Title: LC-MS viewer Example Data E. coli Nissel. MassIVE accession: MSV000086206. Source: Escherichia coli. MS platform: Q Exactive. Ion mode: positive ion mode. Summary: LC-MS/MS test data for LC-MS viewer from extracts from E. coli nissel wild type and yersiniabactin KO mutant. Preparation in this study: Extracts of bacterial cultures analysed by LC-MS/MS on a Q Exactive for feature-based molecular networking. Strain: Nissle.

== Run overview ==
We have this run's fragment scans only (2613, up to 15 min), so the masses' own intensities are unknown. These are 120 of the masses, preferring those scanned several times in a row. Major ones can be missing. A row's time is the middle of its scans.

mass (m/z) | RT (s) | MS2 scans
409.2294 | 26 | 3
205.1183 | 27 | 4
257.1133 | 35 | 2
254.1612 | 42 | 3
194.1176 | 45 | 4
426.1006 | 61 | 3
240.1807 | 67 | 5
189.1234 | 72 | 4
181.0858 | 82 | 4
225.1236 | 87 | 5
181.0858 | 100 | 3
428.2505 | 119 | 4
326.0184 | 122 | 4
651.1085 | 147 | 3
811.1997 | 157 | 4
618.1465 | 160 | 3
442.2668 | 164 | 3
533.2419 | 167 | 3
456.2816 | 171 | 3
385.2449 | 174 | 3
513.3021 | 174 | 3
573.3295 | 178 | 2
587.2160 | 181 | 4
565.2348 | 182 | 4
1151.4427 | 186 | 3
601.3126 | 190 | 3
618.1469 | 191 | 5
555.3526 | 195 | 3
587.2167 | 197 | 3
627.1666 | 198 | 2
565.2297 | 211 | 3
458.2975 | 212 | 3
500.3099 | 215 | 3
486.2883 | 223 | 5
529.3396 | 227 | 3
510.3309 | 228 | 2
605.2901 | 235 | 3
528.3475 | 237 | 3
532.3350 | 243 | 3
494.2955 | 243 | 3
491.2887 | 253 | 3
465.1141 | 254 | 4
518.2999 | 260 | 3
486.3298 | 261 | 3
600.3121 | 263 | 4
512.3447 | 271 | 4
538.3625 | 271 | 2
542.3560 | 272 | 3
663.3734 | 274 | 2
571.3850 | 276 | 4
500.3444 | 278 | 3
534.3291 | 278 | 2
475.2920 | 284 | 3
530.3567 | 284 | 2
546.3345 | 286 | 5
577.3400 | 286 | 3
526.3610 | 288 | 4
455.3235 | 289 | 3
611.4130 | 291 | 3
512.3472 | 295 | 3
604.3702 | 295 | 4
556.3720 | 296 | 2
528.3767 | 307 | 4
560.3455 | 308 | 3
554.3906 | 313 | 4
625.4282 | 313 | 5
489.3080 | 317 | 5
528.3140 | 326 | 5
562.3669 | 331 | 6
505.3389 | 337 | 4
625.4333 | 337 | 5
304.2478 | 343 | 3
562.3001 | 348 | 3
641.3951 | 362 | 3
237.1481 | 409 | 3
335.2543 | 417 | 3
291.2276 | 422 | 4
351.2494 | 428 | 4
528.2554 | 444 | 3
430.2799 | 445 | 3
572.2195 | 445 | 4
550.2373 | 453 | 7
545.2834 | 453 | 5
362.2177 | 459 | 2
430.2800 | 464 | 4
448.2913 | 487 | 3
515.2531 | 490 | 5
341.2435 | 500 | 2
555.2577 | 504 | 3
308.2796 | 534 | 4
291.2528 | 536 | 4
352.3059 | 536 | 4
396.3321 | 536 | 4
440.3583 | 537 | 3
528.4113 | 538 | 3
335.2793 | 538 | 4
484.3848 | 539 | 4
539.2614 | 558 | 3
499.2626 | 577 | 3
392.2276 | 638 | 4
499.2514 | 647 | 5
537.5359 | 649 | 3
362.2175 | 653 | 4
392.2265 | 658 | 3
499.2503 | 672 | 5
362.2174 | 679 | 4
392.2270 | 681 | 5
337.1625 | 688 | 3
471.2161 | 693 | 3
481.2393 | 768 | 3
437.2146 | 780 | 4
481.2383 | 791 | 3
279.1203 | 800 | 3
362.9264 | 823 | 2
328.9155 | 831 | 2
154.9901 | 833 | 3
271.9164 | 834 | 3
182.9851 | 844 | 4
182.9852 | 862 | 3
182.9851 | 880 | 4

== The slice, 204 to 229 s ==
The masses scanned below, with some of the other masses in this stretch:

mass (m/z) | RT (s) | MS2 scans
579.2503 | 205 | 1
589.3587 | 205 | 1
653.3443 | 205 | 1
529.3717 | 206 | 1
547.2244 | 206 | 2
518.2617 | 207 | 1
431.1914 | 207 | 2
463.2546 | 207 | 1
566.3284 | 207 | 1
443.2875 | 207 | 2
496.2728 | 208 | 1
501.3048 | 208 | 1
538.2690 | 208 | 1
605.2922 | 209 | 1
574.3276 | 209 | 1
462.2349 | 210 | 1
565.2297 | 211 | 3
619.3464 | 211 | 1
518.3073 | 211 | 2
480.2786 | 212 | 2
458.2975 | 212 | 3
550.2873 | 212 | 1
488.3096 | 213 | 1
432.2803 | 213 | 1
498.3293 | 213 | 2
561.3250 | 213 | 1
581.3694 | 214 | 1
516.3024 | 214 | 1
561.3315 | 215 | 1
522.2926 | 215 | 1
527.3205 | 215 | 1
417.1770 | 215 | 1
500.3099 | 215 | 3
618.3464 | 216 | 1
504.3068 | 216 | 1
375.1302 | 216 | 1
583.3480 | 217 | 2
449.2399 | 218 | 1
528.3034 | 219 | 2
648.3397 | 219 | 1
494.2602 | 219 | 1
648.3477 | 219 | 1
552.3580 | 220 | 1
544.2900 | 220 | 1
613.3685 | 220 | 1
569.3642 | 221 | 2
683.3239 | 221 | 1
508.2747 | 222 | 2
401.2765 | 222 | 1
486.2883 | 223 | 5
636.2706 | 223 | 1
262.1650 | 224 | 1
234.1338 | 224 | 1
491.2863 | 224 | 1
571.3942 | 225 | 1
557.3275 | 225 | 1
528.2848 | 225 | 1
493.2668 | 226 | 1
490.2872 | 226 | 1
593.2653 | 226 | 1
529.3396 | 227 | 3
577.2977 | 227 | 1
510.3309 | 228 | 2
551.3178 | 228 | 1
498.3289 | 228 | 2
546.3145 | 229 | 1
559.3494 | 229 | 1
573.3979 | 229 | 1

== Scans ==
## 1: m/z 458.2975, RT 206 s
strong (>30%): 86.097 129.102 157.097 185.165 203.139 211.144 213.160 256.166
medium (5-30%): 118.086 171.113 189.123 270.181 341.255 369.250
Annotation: Likely formula C21H39N5O6 ([M+H]+, ion C21H40N5O6+). (p = 0.98).
Peak assignments:
- 86.097 = C5H12N+
- 118.086 = C5H12NO2+
- 129.102 = C6H13N2O+
- 157.097 = C7H13N2O2+
- 171.113 = C8H15N2O2+
- 185.165 = C10H21N2O+
- 189.123 = C8H17N2O3+
- 203.139 = C9H19N2O3+
- 211.144 = C11H19N2O2+
- 213.160 = C11H21N2O2+
- 256.166 = C12H22N3O3+
- 270.181 = C13H24N3O3+
- 341.255 = C17H33N4O3+
- 369.250 = C18H33N4O4+

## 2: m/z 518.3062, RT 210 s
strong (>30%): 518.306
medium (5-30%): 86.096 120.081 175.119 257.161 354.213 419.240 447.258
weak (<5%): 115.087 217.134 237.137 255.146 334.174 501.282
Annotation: Likely formula C25H39N7O5 ([M+H]+, ion C25H40N7O5+). (p = 0.97).
Possible structures for C25H39N7O5 [M+H]+ (probability):
- 14% CC(C)C(NC(=O)C(CCCNC(=N)N)NC(=O)C1CCCN1C(=O)C(N)Cc1ccccc1)C(=O)O (in silico)
- 86% something else
Peak assignments:
- 86.096 = C5H12N+
- 115.087 = C5H11N2O+
- 120.081 = C8H10N+
- 175.119 = C6H15N4O2+
- 217.134 = C13H17N2O+
- 255.146 = C11H19N4O3+
- 257.161 = C11H21N4O3+
- 334.174 = C15H22N6O3+•
- 354.213 = C16H28N5O4+
- 419.240 = C20H31N6O4+
- 447.258 = C21H33N7O4+•
- 501.282 = C25H37N6O5+
- 518.306 = C25H40N7O5+ precursor

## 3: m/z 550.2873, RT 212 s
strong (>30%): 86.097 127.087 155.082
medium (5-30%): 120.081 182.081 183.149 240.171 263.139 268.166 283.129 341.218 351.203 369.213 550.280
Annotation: Likely formula C26H39N5O8 ([M+H]+, ion C26H40N5O8+). (p = 0.99).
Peak assignments:
- 86.097 = C5H12N+
- 120.081 = C8H10N+
- 127.087 = C6H11N2O+
- 155.082 = C7H11N2O2+
- 182.081 = C9H12NO3+
- 183.149 = C10H19N2O+
- 240.171 = C12H22N3O2+
- 263.139 = C14H19N2O3+
- 268.166 = C13H22N3O3+
- 283.129 = C13H19N2O5+
- 341.218 = C16H29N4O4+
- 351.203 = C17H27N4O4+
- 369.213 = C17H29N4O5+

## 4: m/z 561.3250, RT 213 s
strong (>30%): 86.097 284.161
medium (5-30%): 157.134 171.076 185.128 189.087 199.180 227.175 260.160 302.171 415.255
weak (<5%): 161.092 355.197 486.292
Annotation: Likely formula C24H44N6O9 ([M+H]+, ion C24H45N6O9+). (p = 0.99).
Peak assignments:
- 86.097 = C5H12N+
- 157.134 = C8H17N2O+
- 161.092 = C6H13N2O3+
- 171.076 = C7H11N2O3+
- 185.128 = C9H17N2O2+
- 189.087 = C7H13N2O4+
- 199.180 = C11H23N2O+
- 227.175 = C12H23N2O2+
- 260.160 = C11H22N3O4+
- 284.161 = C13H22N3O4+
- 302.171 = C13H24N3O5+
- 355.197 = C16H27N4O5+
- 415.255 = C19H35N4O6+
- 486.292 = C22H40N5O7+

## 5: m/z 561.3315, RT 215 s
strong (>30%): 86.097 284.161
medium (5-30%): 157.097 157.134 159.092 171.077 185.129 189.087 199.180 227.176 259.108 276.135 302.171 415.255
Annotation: Fragments with one fitting formula: 171.077 C7H11N2O3+, 159.092 C10H11N2+, 157.134 C8H17N2O+, 157.097 C7H13N2O2+, 86.097 C5H12N+. Possible markers: 159.092 (tryptophan immonium), 86.097 (leucine or isoleucine immonium).

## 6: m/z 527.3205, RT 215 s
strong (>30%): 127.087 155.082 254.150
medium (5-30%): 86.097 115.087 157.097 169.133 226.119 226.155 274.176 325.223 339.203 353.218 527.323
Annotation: Fragments with one fitting formula: 169.133 C9H17N2O+, 157.097 C7H13N2O2+, 155.082 C7H11N2O2+, 127.087 C6H11N2O+, 115.087 C5H11N2O+, 86.097 C5H12N+. Possible markers: 86.097 (leucine or isoleucine immonium). Tentative formulas, best first: C27H44N4NaO5+, score 0.15.

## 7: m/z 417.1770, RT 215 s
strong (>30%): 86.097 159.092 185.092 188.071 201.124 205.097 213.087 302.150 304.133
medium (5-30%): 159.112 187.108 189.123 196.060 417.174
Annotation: Ion formula probably C20H25N4O6+. This spectrum alone may not be enough to confirm it. (p = 0.64).
Possible structures for C20H24N4O6 [M+H]+ (probability):
- 30% O=C(O)CC(NC(=O)C(Cc1c[nH]c2ccccc12)NC(=O)C1CCCN1)C(=O)O
- 70% something else
Peak assignments:
- 86.097 = C5H12N+
- 159.092 = C10H11N2+
- 159.112 = C7H15N2O2+
- 185.092 = C8H13N2O3+
- 187.108 = C8H15N2O3+
- 188.071 = C11H10NO2+
- 189.123 = C8H17N2O3+
- 196.060 = C9H10NO4+
- 201.124 = C9H17N2O3+
- 205.097 = C11H13N2O2+
- 213.087 = C9H13N2O4+
- 302.150 = C16H20N3O3+
- 417.174 = C20H25N4O6+ precursor

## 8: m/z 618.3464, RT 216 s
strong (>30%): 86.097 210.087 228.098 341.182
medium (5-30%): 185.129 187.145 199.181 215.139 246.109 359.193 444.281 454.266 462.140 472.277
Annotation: Fragments with one fitting formula: 86.097 C5H12N+. Possible markers: 86.097 (leucine or isoleucine immonium).

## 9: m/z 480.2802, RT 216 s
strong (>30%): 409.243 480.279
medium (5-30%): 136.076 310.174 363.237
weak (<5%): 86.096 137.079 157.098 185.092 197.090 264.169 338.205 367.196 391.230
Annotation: Comes out with scan 1, and the two masses fit one molecule, C21H39N5O6, as [M+H]+ there and [M+Na]+ here. From this scan alone: Fragments with one fitting formula: 157.098 C7H13N2O2+, 136.076 C8H10NO+, 86.096 C5H12N+. Possible markers: 136.076 (tyrosine immonium).

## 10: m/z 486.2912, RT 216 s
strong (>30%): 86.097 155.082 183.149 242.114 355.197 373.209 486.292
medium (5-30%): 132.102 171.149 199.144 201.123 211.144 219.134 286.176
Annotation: Likely formula C22H39N5O7 ([M+H]+, ion C22H40N5O7+). (p = 0.81).
Peak assignments:
- 86.097 = C5H12N+
- 132.102 = C6H14NO2+
- 155.082 = C7H11N2O2+
- 171.149 = C9H19N2O+
- 183.149 = C10H19N2O+
- 199.144 = C10H19N2O2+
- 201.123 = C9H17N2O3+
- 211.144 = C11H19N2O2+
- 219.134 = C9H19N2O4+
- 242.114 = C10H16N3O4+
- 286.176 = C13H24N3O4+
- 355.197 = C16H27N4O5+
- 373.209 = C16H29N4O6+
- 486.292 = C22H40N5O7+ precursor

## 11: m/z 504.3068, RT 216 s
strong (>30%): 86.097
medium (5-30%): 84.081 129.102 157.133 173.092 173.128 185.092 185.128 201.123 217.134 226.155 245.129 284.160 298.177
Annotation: Ion formula probably C27H42N3O6+. (p = 0.58).
Peak assignments:
- 84.081 = C5H10N+
- 86.097 = C5H12N+
- 129.102 = C6H13N2O+
- 157.133 = C8H17N2O+
- 173.092 = C7H13N2O3+
- 173.128 = C8H17N2O2+
- 185.092 = C8H13N2O3+
- 185.128 = C9H17N2O2+
- 201.123 = C9H17N2O3+
- 217.134 = C13H17N2O+
- 226.155 = C11H20N3O2+
- 245.129 = C14H17N2O2+
- 284.160 = C13H22N3O4+
- 298.177 = C14H24N3O4+

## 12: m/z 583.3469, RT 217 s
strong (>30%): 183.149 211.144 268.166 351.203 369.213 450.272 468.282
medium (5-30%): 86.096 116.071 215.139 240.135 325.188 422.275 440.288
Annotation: Fragments with one fitting formula: 116.071 C5H10NO2+, 86.096 C5H12N+.

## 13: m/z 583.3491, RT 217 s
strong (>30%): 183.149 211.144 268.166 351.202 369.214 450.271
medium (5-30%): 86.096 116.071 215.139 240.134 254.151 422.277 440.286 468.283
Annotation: Fragments with one fitting formula: 116.071 C5H10NO2+, 86.096 C5H12N+. Possible markers: 86.096 (leucine or isoleucine immonium).

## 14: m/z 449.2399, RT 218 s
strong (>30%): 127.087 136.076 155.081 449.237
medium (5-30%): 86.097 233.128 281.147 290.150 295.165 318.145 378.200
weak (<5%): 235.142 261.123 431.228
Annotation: Fragments with one fitting formula: 155.081 C7H11N2O2+, 136.076 C8H10NO+, 127.087 C6H11N2O+, 86.097 C5H12N+. Possible markers: 136.076 (tyrosine immonium). Tentative formulas, best first: C22H33N4O6+, score 0.50.

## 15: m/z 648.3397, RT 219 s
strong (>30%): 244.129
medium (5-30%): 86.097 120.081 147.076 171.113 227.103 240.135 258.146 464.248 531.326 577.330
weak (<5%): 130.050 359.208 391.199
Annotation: Fragments with one fitting formula: 171.113 C8H15N2O2+, 147.076 C5H11N2O3+, 120.081 C8H10N+, 86.097 C5H12N+.

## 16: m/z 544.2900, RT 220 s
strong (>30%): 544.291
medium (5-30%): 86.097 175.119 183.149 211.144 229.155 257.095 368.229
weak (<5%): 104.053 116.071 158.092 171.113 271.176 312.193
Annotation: Fragments with one fitting formula: 171.113 C8H15N2O2+, 158.092 C6H12N3O2+, 116.071 C5H10NO2+, 86.097 C5H12N+. Possible markers: 86.097 (leucine or isoleucine immonium).

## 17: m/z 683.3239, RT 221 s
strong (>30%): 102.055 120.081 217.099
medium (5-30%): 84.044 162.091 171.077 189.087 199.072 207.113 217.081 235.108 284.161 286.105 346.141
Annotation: Fragments with one fitting formula: 171.077 C7H11N2O3+, 120.081 C8H10N+, 102.055 C4H8NO2+, 84.044 C4H6NO+. Possible markers: 120.081 (phenylalanine immonium).

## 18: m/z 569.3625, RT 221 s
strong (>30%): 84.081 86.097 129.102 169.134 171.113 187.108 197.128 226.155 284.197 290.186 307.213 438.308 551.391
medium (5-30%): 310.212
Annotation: Fragments with one fitting formula: 171.113 C8H15N2O2+, 169.134 C9H17N2O+, 129.102 C6H13N2O+, 86.097 C5H12N+, 84.081 C5H10N+. Possible markers: 86.097 (leucine or isoleucine immonium), 84.081 (lysine or pipecolate immonium).

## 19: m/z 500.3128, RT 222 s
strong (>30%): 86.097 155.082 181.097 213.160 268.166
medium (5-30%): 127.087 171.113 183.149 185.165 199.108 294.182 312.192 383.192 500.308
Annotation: Fragments with one fitting formula: 171.113 C8H15N2O2+, 155.082 C7H11N2O2+, 127.087 C6H11N2O+, 86.097 C5H12N+. Possible markers: 86.097 (leucine or isoleucine immonium). Tentative formulas, best first: C28H42N3O5+, score 0.09.

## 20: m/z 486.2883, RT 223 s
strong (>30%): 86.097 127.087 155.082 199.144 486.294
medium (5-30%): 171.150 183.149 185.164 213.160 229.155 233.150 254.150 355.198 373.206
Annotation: Fragments with one fitting formula: 171.150 C9H19N2O+, 155.082 C7H11N2O2+, 127.087 C6H11N2O+, 86.097 C5H12N+. Possible markers: 86.097 (leucine or isoleucine immonium).

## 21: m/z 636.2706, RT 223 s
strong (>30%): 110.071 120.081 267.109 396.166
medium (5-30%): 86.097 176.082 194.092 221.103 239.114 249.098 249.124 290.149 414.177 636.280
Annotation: Fragments with one fitting formula: 120.081 C8H10N+, 110.071 C5H8N3+, 86.097 C5H12N+. Possible markers: 120.081 (phenylalanine immonium), 110.071 (histidine immonium).

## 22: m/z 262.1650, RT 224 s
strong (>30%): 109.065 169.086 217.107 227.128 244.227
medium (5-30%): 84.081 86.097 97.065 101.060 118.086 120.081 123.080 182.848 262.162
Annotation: Ion formula probably C12H24NO5+. This spectrum alone may not be enough to confirm it. (p = 0.84).
Peak assignments:
- 97.065 = C6H9O+
- 101.060 = C5H9O2+
- 109.065 = C7H9O+
- 123.080 = C8H11O+
- 169.086 = C9H13O3+
- 217.107 = C10H17O5+
- 227.128 = C12H19O4+
- 262.162 = C12H24NO5+ precursor

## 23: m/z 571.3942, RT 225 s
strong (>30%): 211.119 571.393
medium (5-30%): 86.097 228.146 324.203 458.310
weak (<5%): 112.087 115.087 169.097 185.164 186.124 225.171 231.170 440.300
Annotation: Fragments with one fitting formula: 169.097 C8H13N2O2+, 115.087 C5H11N2O+, 112.087 C5H10N3+, 86.097 C5H12N+. Possible markers: 86.097 (leucine or isoleucine immonium).

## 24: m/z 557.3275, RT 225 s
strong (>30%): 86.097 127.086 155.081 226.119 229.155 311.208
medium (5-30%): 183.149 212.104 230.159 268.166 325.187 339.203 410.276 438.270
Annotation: Fragments with one fitting formula: 155.081 C7H11N2O2+, 127.086 C6H11N2O+, 86.097 C5H12N+. Possible markers: 86.097 (leucine or isoleucine immonium).

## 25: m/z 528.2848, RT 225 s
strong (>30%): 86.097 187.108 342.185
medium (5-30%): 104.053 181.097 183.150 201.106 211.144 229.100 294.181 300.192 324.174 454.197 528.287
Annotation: Fragments with one fitting formula: 86.097 C5H12N+. Possible markers: 86.097 (leucine or isoleucine immonium).

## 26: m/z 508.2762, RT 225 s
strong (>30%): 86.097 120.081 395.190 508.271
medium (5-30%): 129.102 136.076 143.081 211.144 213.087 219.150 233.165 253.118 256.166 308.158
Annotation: Fragments with one fitting formula: 143.081 C6H11N2O2+, 136.076 C8H10NO+, 129.102 C6H13N2O+, 120.081 C8H10N+, 86.097 C5H12N+. Possible markers: 120.081 (phenylalanine immonium), 86.097 (leucine or isoleucine immonium).

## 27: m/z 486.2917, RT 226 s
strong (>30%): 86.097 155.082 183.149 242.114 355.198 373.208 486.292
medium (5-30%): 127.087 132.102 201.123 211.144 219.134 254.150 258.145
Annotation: Likely formula C22H39N5O7 ([M+H]+, ion C22H40N5O7+). (p = 0.82).
Peak assignments:
- 86.097 = C5H12N+
- 127.087 = C6H11N2O+
- 132.102 = C6H14NO2+
- 155.082 = C7H11N2O2+
- 183.149 = C10H19N2O+
- 201.123 = C9H17N2O3+
- 211.144 = C11H19N2O2+
- 219.134 = C9H19N2O4+
- 242.114 = C10H16N3O4+
- 254.150 = C12H20N3O3+
- 258.145 = C11H20N3O4+
- 355.198 = C16H27N4O5+
- 373.208 = C16H29N4O6+
- 486.292 = C22H40N5O7+ precursor

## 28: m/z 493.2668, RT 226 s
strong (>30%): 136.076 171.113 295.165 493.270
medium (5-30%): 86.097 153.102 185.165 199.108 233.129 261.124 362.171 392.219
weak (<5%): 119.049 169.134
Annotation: Fragments with one fitting formula: 171.113 C8H15N2O2+, 153.102 C8H13N2O+, 136.076 C8H10NO+, 86.097 C5H12N+. Possible markers: 136.076 (tyrosine immonium), 86.097 (leucine or isoleucine immonium). Tentative formulas, best first: C24H37N4O7+, score 0.08.

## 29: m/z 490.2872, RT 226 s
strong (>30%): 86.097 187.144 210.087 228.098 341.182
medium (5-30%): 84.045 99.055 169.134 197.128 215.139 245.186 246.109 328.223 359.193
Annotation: Likely formula C21H39N5O8 ([M+H]+, ion C21H40N5O8+). (p = 0.99).
Peak assignments:
- 84.045 = C4H6NO+
- 86.097 = C5H12N+
- 99.055 = C4H7N2O+
- 169.134 = C9H17N2O+
- 187.144 = C9H19N2O2+
- 197.128 = C10H17N2O2+
- 210.087 = C9H12N3O3+
- 215.139 = C10H19N2O3+
- 228.098 = C9H14N3O4+
- 245.186 = C12H25N2O3+
- 246.109 = C9H16N3O5+
- 328.223 = C16H30N3O4+
- 341.182 = C15H25N4O5+
- 359.193 = C15H27N4O6+

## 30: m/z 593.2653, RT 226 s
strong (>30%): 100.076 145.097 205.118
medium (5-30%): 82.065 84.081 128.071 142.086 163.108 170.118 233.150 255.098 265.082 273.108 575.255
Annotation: Level 3: related to the [M+H]+ ion of Aerobactin, CC(=O)N(O)CCCCC(NC(=O)CC(O)(CC(=O)NC(CCCCN(O)C(C)=O)C(=O)O)C(=O)O)C(=O)O, with +C2H4 (+28.0313 Da). (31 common, 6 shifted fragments) That gives C24H40N4O13 ([M+H]+). Treat the relationship as a lead only.
Peak assignments:
- 82.065 = C5H8N+
- 84.081 = C5H10N+
- 100.076 = C5H10NO+
- 128.071 = C6H10NO2+
- 142.086 = C7H12NO2+
- 145.097 = C6H13N2O2+
- 163.108 = C6H15N2O3+
- 170.118 = C9H16NO2+
- 205.118 = C8H17N2O4+
- 233.150 = C10H21N2O4+
- 255.098 = C11H15N2O5+
- 265.082 = C12H13N2O5+
- 273.108 = C11H17N2O6+
- 575.255 = C24H39N4O12+

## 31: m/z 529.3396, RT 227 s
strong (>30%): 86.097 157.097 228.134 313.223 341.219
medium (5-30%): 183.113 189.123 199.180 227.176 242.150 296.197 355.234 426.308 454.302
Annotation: Fragments with one fitting formula: 157.097 C7H13N2O2+, 86.097 C5H12N+. Possible markers: 86.097 (leucine or isoleucine immonium).

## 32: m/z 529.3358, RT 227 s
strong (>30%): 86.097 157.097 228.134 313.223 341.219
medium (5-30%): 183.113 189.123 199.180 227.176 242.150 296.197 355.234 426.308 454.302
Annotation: Precursor loses C2H5NO2 to 454.302. Fragments with one fitting formula: 157.097 C7H13N2O2+, 86.097 C5H12N+. Possible markers: 86.097 (leucine or isoleucine immonium).

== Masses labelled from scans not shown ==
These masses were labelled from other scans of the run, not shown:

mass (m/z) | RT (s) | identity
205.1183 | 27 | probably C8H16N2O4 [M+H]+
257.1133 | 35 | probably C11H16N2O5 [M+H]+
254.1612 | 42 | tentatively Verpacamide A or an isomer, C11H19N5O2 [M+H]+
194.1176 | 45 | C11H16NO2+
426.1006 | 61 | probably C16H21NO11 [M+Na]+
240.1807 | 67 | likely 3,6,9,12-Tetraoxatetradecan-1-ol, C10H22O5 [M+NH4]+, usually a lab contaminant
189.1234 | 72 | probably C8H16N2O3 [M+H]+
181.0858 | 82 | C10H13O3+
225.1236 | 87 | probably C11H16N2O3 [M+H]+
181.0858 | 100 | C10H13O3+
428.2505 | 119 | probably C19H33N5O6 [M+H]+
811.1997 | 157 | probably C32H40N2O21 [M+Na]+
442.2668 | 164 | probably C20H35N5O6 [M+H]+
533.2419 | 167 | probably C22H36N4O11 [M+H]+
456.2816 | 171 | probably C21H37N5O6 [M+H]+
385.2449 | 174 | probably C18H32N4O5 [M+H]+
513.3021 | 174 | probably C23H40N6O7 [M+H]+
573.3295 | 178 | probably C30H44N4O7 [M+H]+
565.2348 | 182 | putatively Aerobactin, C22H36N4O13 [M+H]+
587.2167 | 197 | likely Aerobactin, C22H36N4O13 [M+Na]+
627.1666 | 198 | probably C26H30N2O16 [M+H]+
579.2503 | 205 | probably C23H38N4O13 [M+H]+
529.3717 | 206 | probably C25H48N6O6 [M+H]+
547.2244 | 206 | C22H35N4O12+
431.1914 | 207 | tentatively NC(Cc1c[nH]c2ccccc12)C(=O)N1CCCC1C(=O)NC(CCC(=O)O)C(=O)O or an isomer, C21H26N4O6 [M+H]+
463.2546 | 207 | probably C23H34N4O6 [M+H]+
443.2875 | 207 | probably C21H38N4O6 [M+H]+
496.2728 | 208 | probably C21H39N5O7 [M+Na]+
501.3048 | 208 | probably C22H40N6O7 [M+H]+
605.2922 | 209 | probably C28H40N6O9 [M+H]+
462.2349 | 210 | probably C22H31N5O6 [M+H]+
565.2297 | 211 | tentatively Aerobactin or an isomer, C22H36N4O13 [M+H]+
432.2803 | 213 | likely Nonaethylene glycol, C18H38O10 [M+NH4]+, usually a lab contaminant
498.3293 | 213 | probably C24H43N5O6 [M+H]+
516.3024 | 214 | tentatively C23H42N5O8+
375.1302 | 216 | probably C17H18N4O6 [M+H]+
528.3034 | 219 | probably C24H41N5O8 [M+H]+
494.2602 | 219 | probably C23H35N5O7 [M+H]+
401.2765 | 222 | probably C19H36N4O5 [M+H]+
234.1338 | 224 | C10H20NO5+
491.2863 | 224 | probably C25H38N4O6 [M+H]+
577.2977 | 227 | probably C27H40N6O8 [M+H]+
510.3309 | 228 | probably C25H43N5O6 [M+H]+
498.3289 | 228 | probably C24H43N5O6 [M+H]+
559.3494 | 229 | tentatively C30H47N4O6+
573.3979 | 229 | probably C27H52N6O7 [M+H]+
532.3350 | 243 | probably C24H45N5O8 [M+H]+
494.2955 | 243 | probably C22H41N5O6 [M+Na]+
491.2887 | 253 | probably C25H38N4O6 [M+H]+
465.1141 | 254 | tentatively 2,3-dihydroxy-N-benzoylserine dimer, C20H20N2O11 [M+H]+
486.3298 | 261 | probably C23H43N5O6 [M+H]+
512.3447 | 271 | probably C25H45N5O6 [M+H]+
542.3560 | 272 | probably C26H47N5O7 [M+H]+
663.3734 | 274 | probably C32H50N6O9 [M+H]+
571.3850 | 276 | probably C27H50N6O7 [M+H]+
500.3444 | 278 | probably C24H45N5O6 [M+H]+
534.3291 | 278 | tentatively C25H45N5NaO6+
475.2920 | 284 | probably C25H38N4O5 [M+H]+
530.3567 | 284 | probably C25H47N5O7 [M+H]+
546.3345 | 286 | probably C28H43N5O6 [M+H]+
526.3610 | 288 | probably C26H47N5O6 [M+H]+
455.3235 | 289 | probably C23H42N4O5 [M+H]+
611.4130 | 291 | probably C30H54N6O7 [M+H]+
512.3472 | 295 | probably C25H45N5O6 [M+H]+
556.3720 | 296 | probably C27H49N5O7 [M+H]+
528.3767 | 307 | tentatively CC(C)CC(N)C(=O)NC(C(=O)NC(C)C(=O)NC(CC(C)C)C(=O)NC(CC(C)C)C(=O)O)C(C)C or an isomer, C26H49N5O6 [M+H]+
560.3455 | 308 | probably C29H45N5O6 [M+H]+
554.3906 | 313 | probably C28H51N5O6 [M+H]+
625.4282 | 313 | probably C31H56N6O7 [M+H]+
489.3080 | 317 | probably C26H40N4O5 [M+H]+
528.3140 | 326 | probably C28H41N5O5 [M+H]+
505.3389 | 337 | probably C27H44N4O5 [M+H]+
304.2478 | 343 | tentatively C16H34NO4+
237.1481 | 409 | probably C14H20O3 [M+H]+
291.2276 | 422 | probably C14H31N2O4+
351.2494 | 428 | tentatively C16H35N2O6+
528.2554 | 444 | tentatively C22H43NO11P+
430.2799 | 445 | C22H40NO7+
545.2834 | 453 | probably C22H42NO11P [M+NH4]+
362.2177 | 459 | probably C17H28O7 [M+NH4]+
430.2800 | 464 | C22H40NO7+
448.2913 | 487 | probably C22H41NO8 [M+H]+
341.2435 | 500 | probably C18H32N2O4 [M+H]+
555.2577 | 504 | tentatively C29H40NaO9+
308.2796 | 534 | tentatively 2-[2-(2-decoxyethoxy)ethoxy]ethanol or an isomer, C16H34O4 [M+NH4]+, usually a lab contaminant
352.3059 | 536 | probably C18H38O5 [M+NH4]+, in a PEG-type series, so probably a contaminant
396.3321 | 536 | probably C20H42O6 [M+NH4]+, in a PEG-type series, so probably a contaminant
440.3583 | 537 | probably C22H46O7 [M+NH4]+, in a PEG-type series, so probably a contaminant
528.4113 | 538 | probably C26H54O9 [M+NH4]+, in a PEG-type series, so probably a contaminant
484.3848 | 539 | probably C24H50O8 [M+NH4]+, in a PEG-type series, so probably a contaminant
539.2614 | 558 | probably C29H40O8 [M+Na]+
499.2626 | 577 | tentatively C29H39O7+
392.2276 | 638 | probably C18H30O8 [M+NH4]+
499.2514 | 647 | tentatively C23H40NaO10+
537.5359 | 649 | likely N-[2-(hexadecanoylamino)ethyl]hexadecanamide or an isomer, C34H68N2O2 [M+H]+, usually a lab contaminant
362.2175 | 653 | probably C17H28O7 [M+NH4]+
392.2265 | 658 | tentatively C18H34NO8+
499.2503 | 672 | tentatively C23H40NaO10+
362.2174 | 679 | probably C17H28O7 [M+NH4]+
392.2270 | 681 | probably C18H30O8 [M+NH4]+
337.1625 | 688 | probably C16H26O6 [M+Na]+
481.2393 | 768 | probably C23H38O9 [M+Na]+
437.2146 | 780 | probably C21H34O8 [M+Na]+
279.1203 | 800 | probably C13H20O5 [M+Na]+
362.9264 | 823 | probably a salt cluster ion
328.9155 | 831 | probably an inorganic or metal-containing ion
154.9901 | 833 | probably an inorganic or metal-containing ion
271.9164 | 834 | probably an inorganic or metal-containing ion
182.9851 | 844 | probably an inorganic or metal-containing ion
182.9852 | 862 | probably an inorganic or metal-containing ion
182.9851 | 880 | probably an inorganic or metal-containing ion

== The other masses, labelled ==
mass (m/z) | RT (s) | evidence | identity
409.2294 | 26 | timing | probably [2M+H]+ of the molecule that gives 205.1183 (C8H16N2O4)
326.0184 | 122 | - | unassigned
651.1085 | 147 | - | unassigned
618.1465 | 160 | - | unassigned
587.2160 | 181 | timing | probably [M+Na]+ of the molecule that gives 565.2348 (putatively Aerobactin)
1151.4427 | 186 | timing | probably [2M+Na]+ of the molecule that gives 565.2348 (putatively Aerobactin)
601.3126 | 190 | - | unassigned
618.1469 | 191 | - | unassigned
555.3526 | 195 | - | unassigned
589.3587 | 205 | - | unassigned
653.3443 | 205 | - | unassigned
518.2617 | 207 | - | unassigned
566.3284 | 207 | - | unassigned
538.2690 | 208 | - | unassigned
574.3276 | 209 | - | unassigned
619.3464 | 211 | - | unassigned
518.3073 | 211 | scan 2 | probably C25H39N7O5 [M+H]+
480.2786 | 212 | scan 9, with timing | probably [M+Na]+ of the molecule that gives 458.2975 (C21H39N5O6)
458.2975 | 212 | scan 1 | probably C21H39N5O6 [M+H]+
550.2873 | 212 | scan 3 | probably C26H39N5O8 [M+H]+
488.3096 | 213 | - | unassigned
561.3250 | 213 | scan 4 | probably C24H44N6O9 [M+H]+
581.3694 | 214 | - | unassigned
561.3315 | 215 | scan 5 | unassigned
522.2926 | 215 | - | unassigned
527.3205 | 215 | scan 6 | unassigned
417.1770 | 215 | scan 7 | tentatively C20H25N4O6+
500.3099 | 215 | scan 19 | unassigned
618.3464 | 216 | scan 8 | unassigned
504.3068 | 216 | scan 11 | tentatively C27H42N3O6+
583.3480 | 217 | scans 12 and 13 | unassigned
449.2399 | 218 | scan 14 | unassigned
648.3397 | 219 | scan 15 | unassigned
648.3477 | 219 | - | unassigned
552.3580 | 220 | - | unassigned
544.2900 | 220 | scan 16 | unassigned
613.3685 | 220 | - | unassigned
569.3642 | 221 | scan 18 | unassigned
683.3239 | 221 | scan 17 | unassigned
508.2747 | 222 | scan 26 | unassigned
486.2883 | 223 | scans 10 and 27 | probably C22H39N5O7 [M+H]+
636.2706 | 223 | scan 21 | unassigned
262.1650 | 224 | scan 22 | tentatively C12H24NO5+
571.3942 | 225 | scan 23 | unassigned
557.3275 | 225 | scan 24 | unassigned
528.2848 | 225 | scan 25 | unassigned
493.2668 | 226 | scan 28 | unassigned
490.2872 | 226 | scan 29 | probably C21H39N5O8 [M+H]+
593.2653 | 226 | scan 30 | probably C24H40N4O13 [M+H]+
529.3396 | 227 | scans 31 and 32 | unassigned
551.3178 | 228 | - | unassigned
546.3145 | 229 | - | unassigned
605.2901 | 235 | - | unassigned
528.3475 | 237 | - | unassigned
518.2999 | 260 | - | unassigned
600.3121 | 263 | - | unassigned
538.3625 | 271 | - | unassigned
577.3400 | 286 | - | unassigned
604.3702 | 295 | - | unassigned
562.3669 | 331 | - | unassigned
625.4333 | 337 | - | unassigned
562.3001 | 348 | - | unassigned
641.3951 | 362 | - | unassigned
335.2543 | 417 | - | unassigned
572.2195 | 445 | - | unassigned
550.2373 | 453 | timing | probably [M+Na]+ of the molecule that gives 545.2834 (C22H42NO11P)
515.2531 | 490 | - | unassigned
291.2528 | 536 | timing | probably [M+H]+ of the molecule that gives 308.2796 (tentatively 2-[2-(2-decoxyethoxy)ethoxy]ethanol or an isomer), usually a lab contaminant
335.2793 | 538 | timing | probably [M+H]+ of the molecule that gives 352.3059 (C18H38O5), in a PEG-type series, so probably a contaminant
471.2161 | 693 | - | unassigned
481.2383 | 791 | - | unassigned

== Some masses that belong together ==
- At 27 s, 2 masses probably come from one molecule, C8H16N2O4: 205.1183 [M+H]+ and 409.2294 [2M+H]+.
- At 182 s, 3 masses probably come from one molecule, putatively Aerobactin (C22H36N4O13): 565.2348 [M+H]+, 587.2160 [M+Na]+ and 1151.4427 [2M+Na]+.
- At 212 s, 2 masses probably come from one molecule, C21H39N5O6: 458.2975 [M+H]+ and 480.2786 [M+Na]+.
- At 453 s, 2 masses probably come from one molecule, C22H42NO11P: 545.2834 [M+NH4]+ and 550.2373 [M+Na]+.
- At 534 s, 2 masses probably come from one molecule, tentatively 2-[2-(2-decoxyethoxy)ethoxy]ethanol or an isomer (C16H34O4), usually a lab contaminant: 308.2796 [M+NH4]+ and 291.2528 [M+H]+.
- At 536 s, 2 masses probably come from one molecule, C18H38O5, in a PEG-type series, so probably a contaminant: 352.3059 [M+NH4]+ and 335.2793 [M+H]+.